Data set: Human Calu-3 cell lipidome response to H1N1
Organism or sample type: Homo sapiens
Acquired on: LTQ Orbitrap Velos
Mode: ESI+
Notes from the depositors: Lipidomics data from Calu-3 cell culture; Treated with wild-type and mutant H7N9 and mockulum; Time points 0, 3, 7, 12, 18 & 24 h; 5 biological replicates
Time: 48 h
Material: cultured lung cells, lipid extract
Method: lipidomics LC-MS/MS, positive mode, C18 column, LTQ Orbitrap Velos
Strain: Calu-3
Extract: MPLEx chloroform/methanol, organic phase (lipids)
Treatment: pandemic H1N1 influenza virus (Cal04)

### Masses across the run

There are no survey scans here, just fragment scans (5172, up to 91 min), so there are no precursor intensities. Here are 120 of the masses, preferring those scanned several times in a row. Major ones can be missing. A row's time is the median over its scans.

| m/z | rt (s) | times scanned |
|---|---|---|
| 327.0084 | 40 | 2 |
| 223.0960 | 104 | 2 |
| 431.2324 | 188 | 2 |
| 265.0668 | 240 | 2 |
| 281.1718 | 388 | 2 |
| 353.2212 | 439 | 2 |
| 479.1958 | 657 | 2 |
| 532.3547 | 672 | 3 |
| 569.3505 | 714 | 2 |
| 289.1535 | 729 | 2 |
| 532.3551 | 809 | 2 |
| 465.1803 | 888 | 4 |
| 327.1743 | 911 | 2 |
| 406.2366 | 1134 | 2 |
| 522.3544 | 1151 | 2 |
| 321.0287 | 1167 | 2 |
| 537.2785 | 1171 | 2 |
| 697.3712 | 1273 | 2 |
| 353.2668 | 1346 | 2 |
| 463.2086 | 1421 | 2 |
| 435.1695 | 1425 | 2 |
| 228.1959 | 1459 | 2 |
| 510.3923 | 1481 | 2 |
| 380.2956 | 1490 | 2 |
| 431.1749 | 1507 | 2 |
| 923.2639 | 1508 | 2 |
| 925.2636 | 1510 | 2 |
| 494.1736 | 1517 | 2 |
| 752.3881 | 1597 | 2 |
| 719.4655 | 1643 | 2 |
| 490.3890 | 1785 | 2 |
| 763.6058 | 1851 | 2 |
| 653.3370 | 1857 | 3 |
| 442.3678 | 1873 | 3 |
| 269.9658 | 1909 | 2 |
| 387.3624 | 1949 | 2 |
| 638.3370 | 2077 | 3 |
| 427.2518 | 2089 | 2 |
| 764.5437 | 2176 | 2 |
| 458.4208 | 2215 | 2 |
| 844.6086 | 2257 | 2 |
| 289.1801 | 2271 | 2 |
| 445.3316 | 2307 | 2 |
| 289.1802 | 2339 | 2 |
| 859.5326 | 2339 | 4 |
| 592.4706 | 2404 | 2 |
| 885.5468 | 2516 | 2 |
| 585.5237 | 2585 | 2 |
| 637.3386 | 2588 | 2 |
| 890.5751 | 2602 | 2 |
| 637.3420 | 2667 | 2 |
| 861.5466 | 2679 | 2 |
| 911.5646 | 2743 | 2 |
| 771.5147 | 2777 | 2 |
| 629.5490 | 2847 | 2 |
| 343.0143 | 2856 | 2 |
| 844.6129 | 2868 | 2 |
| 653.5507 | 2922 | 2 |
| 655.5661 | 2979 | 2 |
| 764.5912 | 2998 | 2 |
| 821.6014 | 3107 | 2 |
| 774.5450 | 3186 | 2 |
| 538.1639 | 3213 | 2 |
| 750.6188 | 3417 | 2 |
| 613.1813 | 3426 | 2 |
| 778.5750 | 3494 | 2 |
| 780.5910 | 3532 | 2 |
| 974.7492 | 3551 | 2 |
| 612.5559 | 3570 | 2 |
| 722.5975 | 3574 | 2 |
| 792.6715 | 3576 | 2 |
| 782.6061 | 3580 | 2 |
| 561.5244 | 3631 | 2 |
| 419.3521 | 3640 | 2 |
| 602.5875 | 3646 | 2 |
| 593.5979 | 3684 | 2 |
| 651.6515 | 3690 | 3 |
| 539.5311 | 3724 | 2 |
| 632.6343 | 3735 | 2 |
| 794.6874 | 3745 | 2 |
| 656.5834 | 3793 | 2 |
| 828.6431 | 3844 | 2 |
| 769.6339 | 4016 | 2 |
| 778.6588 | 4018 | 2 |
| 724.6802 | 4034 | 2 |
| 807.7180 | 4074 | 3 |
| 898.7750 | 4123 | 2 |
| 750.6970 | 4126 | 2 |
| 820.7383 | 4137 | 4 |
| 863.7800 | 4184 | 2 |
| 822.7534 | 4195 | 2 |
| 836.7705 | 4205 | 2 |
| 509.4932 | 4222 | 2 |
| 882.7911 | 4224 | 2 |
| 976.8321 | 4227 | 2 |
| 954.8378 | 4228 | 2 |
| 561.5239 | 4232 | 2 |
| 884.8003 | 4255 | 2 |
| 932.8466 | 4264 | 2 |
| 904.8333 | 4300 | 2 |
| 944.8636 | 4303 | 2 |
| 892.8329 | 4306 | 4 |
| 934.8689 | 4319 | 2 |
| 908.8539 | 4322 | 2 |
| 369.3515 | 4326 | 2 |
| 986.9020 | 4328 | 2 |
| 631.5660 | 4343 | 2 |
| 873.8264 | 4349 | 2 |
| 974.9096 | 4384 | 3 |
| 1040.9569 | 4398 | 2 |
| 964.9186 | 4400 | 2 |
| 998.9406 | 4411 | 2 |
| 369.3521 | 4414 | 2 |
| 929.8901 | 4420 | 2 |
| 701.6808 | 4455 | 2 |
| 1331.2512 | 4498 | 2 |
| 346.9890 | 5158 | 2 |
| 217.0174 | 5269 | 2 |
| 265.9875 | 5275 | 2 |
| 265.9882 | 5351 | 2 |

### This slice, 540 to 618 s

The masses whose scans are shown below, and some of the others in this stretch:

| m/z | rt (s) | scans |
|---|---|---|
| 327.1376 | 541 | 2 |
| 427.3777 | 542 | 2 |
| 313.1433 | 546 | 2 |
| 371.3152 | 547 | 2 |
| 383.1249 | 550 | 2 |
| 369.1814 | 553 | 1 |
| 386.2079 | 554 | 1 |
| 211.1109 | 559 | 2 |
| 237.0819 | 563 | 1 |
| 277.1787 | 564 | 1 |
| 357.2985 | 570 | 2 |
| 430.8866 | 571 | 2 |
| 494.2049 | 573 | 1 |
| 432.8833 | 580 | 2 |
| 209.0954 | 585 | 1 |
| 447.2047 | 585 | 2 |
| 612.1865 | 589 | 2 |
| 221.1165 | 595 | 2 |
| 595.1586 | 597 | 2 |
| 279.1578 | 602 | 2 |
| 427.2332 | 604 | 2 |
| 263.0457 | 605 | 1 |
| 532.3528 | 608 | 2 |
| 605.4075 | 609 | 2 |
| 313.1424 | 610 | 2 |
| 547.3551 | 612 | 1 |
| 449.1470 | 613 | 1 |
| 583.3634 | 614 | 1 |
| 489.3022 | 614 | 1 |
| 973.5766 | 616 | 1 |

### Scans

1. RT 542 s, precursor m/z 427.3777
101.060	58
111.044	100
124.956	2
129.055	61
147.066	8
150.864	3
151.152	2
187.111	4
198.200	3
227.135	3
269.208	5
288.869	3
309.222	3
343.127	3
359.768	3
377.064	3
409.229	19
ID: Ion C26H51O4+, likely [M+H]+ of C26H50O4; structure open. Estimated probability 0.98. Class: Fatty Acyls.
Peaks:
  147.066 C6H11O4+
  129.055 C6H9O3+
  111.044 C6H7O2+
  101.060 C5H9O2+
Candidates for C26H50O4 [M+H]+, with the chance of each:
  21% bis(8-methylnonyl) hexanedioate, CC(C)CCCCCCCOC(=O)CCCCC(=O)OCCCCCCCC(C)C
  8% didecyl hexanedioate, CCCCCCCCCCOC(=O)CCCCC(=O)OCCCCCCCCCC
  3% bis(5-methyl-2-propan-2-ylhexyl) hexanedioate, CC(C)CCC(COC(=O)CCCCC(=O)OCC(CCC(C)C)C(C)C)C(C)C
  68% not listed

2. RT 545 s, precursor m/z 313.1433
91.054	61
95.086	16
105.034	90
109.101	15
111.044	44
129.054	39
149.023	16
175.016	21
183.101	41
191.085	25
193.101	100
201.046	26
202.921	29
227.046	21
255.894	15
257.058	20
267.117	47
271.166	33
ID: Ion C19H21O4+, likely [M+H]+ of C19H20O4; structure open. Estimated probability 0.80.
Peaks:
  193.101 C15H13+
  191.085 C15H11+
  183.101 C10H15O3+
  149.023 C8H5O3+
  129.054 C6H9O3+
  111.044 C6H7O2+
  109.101 C8H13+
  105.034 C7H5O+
  95.086 C7H11+
  91.054 C7H7+
Candidates for C19H20O4 [M+H]+, with the chance of each:
  32% (3-acetyloxy-1,3-diphenylpropyl) acetate, CC(=O)OC(CC(OC(C)=O)c1ccccc1)c1ccccc1
  68% not listed

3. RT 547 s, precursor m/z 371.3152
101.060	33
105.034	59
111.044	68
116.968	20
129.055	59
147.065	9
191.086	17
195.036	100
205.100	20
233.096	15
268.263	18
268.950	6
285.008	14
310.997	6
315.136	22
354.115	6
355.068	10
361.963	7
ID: The ion is C22H43O4+.

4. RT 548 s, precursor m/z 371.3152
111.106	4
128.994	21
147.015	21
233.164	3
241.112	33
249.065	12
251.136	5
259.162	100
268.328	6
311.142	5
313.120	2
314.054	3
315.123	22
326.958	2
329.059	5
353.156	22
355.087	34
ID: Tentative composition C22H43O4+. A better scan would help confirm this. Some main peaks are unassigned, so the spectrum may be mixed.

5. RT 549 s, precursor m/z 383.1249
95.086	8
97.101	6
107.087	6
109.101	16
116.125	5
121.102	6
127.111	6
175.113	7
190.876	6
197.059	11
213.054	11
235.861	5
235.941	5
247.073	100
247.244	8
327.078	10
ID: Tentative composition C23H20NaO4+. A better scan would help confirm this. Estimated probability 0.73.
Peaks:
  247.073 C15H12NaO2+
  213.054 C13H9O3+
  197.059 C13H9O2+
  121.102 C9H13+
  109.101 C8H13+
  97.101 C7H13+
  95.086 C7H11+

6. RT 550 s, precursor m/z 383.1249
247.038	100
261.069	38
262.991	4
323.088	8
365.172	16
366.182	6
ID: Tentative composition C23H20NaO4+. A better scan would help confirm this. Estimated probability 0.72.
Peaks:
  247.038 C14H8NaO3+

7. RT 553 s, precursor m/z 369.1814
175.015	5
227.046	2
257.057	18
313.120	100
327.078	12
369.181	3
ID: Tentative composition C21H25N2O4+. Estimated probability 0.73.
Peaks:
  369.181 C21H25N2O4+ (precursor)
  313.120 C17H17N2O4+ (loss of C4H8)
  257.057 C13H9N2O4+

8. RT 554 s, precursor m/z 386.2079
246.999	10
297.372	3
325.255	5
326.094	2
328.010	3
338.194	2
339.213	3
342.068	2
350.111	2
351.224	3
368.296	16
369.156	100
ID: Tentative composition C21H28N3O4+. This ion alone may not settle the call. Some main peaks are unassigned, so the spectrum may be mixed.

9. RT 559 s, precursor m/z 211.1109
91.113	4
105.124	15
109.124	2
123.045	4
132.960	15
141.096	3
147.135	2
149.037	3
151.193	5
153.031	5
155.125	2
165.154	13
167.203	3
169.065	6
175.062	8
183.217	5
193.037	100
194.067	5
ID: The ion is C15H15O+. A better scan would help confirm this. Some main peaks are unassigned, so the spectrum may be mixed.

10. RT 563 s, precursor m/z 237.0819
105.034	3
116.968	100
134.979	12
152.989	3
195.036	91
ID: Likely inorganic or metal-containing ion. A better scan would help confirm this. Estimated probability 0.87.

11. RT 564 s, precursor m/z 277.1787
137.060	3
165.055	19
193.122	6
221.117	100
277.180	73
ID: Ion C17H25O3+, likely [M+H]+ of C17H24O3; structure open. Estimated probability 0.82.
Peaks:
  277.180 C17H25O3+ (precursor)
  221.117 C13H17O3+ (loss of C4H8)
  193.122 C12H17O2+ (loss of C5H8O)
  165.055 C9H9O3+

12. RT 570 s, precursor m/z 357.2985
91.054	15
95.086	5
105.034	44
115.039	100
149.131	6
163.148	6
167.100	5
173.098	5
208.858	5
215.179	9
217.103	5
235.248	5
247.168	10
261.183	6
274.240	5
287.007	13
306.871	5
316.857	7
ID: Tentative composition C21H41O4+. A better scan would help confirm this. Estimated probability 0.88.
Peaks:
  163.148 C12H19+
  115.039 C5H7O3+
  105.034 C7H5O+
  95.086 C7H11+
  91.054 C7H7+

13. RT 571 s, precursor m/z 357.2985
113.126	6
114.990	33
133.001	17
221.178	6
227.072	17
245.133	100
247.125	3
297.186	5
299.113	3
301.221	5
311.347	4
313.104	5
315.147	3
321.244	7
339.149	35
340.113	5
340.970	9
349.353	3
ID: Tentative composition C21H41O4+. A better scan would help confirm this. Some main peaks are unassigned, so the spectrum may be mixed.

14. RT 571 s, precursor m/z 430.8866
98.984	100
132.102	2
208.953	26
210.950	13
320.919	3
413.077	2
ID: Likely inorganic or metal-containing ion. Estimated probability 0.80.

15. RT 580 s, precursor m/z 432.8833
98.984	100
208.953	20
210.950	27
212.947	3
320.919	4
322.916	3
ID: Likely inorganic or metal-containing ion. Estimated probability 0.80.

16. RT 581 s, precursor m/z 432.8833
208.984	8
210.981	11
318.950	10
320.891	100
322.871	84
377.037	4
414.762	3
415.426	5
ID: Likely inorganic or metal-containing ion. A better scan would help confirm this. Estimated probability 0.77.

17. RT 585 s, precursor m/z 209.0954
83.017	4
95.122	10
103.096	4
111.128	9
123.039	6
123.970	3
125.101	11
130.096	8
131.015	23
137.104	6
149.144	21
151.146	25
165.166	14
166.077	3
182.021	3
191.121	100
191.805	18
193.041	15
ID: Tentative composition C15H13O+. A better scan would help confirm this. Some main peaks are unassigned, so the spectrum may be mixed.

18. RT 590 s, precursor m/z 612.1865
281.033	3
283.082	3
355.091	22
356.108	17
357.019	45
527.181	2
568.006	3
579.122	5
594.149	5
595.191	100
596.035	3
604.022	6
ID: Likely siloxane background ion. A better scan would help confirm this. Estimated probability 0.93.

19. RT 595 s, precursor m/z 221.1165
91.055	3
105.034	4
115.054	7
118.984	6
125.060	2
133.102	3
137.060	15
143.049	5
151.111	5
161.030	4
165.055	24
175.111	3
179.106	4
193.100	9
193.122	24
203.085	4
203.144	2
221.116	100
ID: Ion C13H17O3+, likely [M+H]+ of C13H16O3; structure open. Estimated probability 0.72.
Peaks:
  221.116 C13H17O3+ (precursor)
  193.122 C12H17O2+ (loss of CO)
  179.106 C11H15O2+ (loss of C2H2O)
  175.111 C12H15O+ (loss of CH2O2)
  165.055 C9H9O3+ (loss of C4H8)
  151.111 C10H15O+ (loss of C3H2O2)
  143.049 C10H7O+
  137.060 C8H9O2+ (loss of C5H8O)
  133.102 C10H13+ (loss of C3H4O3)
  125.060 C7H9O2+ (loss of C6H8O)
  115.054 C9H7+
  105.034 C7H5O+
  91.055 C7H7+
Candidates for C13H16O3 [M+H]+, with the chance of each:
  24% 8-methoxy-2,2-dimethyl-3,4-dihydrochromene-6-carbaldehyde, COc1cc(C=O)cc2c1OC(C)(C)CC2
  76% not listed

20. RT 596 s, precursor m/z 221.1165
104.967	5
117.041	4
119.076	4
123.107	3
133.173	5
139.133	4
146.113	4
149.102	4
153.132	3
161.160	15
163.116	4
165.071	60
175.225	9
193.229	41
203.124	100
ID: The ion is C13H17O3+. A better scan would help confirm this. Some main peaks are unassigned, so the spectrum may be mixed.

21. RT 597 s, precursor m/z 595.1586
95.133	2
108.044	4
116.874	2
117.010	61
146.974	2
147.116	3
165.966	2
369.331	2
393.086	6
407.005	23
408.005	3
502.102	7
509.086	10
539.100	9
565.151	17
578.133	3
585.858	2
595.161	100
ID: By mass alone: 147.116 C11H15+, 108.044 C6H6NO+. Formula: undetermined. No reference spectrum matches.

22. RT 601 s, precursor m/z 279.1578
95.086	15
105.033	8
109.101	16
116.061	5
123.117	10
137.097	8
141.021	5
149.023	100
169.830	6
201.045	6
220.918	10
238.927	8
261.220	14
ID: Ion C16H23O4+, likely [M+H]+ of C16H22O4; structure open. Estimated probability 0.94. Class: Benzene and substituted derivatives.
Peaks:
  149.023 C8H5O3+
  137.097 C9H13O+
  123.117 C9H15+
  109.101 C8H13+
  105.033 C7H5O+
  95.086 C7H11+

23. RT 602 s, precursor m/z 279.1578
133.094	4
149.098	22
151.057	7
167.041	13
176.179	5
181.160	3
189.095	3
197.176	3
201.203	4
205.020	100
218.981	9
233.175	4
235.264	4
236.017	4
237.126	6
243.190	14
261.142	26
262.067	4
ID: The ion is C16H23O4+. A better scan would help confirm this. Some main peaks are unassigned, so the spectrum may be mixed.

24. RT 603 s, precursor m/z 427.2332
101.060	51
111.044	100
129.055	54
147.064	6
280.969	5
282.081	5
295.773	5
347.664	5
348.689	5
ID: Tentative formulas, best first: C22H35O8+ 0.74. Top candidate: [M+H]+ of C22H34O8. If C22H35O8+: assigned product ions: 147.064 C6H11O4+, 129.055 C6H9O3+, 111.044 C6H7O2+, 101.060 C5H9O2+. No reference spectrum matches.

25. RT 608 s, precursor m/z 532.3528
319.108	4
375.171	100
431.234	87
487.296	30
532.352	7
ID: Mass differences fit C2H7N to 487.296. Tentative formulas, best first: C31H51NO4P+ 0.63; C33H46N3O3+ 0.25. Top candidate: [M+H]+ of C31H50NO4P. If C31H51NO4P+: fragment formulas: 487.296 C29H44O4P+, 431.234 C25H36O4P+, 375.171 C21H28O4P+. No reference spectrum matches.

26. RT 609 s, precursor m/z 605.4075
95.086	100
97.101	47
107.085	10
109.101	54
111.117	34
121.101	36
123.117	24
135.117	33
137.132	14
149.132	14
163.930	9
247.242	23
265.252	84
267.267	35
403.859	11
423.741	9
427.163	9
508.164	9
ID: By mass alone: 149.132 C11H17+, 135.117 C10H15+, 123.117 C9H15+, 121.101 C9H13+, 111.117 C8H15+, 109.101 C8H13+, 107.085 C8H11+, 97.101 C7H13+, 95.086 C7H11+. Tentative formulas, best first: C35H57O8+ 0.10. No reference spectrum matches.

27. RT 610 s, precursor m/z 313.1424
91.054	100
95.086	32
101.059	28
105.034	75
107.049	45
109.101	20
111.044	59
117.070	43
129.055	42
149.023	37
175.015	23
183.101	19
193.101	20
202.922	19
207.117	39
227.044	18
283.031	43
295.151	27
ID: Ion C19H21O4+, likely [M+H]+ of C19H20O4; structure open. Estimated probability 0.90.
Peaks:
  207.117 C16H15+
  193.101 C15H13+
  183.101 C10H15O3+
  149.023 C8H5O3+
  129.055 C6H9O3+
  117.070 C9H9+
  111.044 C6H7O2+
  109.101 C8H13+
  107.049 C7H7O+
  105.034 C7H5O+
  101.059 C5H9O2+
  95.086 C7H11+
  91.054 C7H7+

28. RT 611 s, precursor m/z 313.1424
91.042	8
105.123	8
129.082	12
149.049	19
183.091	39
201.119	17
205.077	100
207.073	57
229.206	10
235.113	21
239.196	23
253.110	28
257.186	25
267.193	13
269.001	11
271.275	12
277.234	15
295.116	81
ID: The ion is C19H21O4+. A better scan would help confirm this. Some main peaks are unassigned, so the spectrum may be mixed.

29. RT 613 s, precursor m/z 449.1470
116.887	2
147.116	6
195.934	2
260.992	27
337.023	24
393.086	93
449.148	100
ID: Mass differences fit C4H8 to 393.086. By mass alone: 147.116 C11H15+. Formula: undetermined. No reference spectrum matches.

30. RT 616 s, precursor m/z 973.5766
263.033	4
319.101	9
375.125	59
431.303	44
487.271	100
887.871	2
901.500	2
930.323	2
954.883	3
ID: Tentative composition C54H82N2NaO12+. Estimated probability 0.65.
Peaks:
  431.303 C27H40N2NaO+

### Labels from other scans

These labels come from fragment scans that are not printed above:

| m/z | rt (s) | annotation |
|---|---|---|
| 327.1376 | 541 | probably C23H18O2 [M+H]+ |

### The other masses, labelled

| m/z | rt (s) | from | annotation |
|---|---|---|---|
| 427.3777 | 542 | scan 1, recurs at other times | probably C26H50O4 [M+H]+ (perhaps background, or a peak's tail) |
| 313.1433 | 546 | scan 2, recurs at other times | probably C19H20O4 [M+H]+ (perhaps background, or a peak's tail) |
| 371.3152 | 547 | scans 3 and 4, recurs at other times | probably C22H43O4+ (perhaps background, or a peak's tail) |
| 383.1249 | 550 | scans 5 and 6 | tentatively C23H20NaO4+ |
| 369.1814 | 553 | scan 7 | tentatively C21H25N2O4+ |
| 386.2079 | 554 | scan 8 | tentatively C21H28N3O4+ (the spectrum may be mixed) |
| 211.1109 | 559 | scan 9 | probably C15H15O+ (the spectrum may be mixed) |
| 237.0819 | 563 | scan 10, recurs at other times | probably an inorganic or metal-containing ion (perhaps background, or a peak's tail) |
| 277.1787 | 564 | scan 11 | probably C17H24O3 [M+H]+ |
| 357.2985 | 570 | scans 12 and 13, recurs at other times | tentatively C21H41O4+ (perhaps background, or a peak's tail) |
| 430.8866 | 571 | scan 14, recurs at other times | probably an inorganic or metal-containing ion (perhaps background, or a peak's tail) |
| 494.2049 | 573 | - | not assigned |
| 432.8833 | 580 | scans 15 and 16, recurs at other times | probably an inorganic or metal-containing ion (perhaps background, or a peak's tail) |
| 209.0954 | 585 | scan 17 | tentatively C15H13O+ (the spectrum may be mixed) |
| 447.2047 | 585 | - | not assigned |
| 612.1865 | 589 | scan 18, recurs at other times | probably a siloxane background ion (perhaps background, or a peak's tail) |
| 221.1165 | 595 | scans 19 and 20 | probably C13H16O3 [M+H]+ |
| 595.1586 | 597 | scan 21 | not assigned |
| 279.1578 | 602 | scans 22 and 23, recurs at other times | probably C16H22O4 [M+H]+ (perhaps background, or a peak's tail) |
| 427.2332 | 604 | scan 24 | not assigned |
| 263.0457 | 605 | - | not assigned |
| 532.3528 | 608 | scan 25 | not assigned |
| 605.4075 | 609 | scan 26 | not assigned |
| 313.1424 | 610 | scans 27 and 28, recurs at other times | probably C19H20O4 [M+H]+ (perhaps background, or a peak's tail) |
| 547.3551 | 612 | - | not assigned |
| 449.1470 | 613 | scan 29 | not assigned |
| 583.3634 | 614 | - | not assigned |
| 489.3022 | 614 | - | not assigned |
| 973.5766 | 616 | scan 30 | tentatively C54H82N2NaO12+ |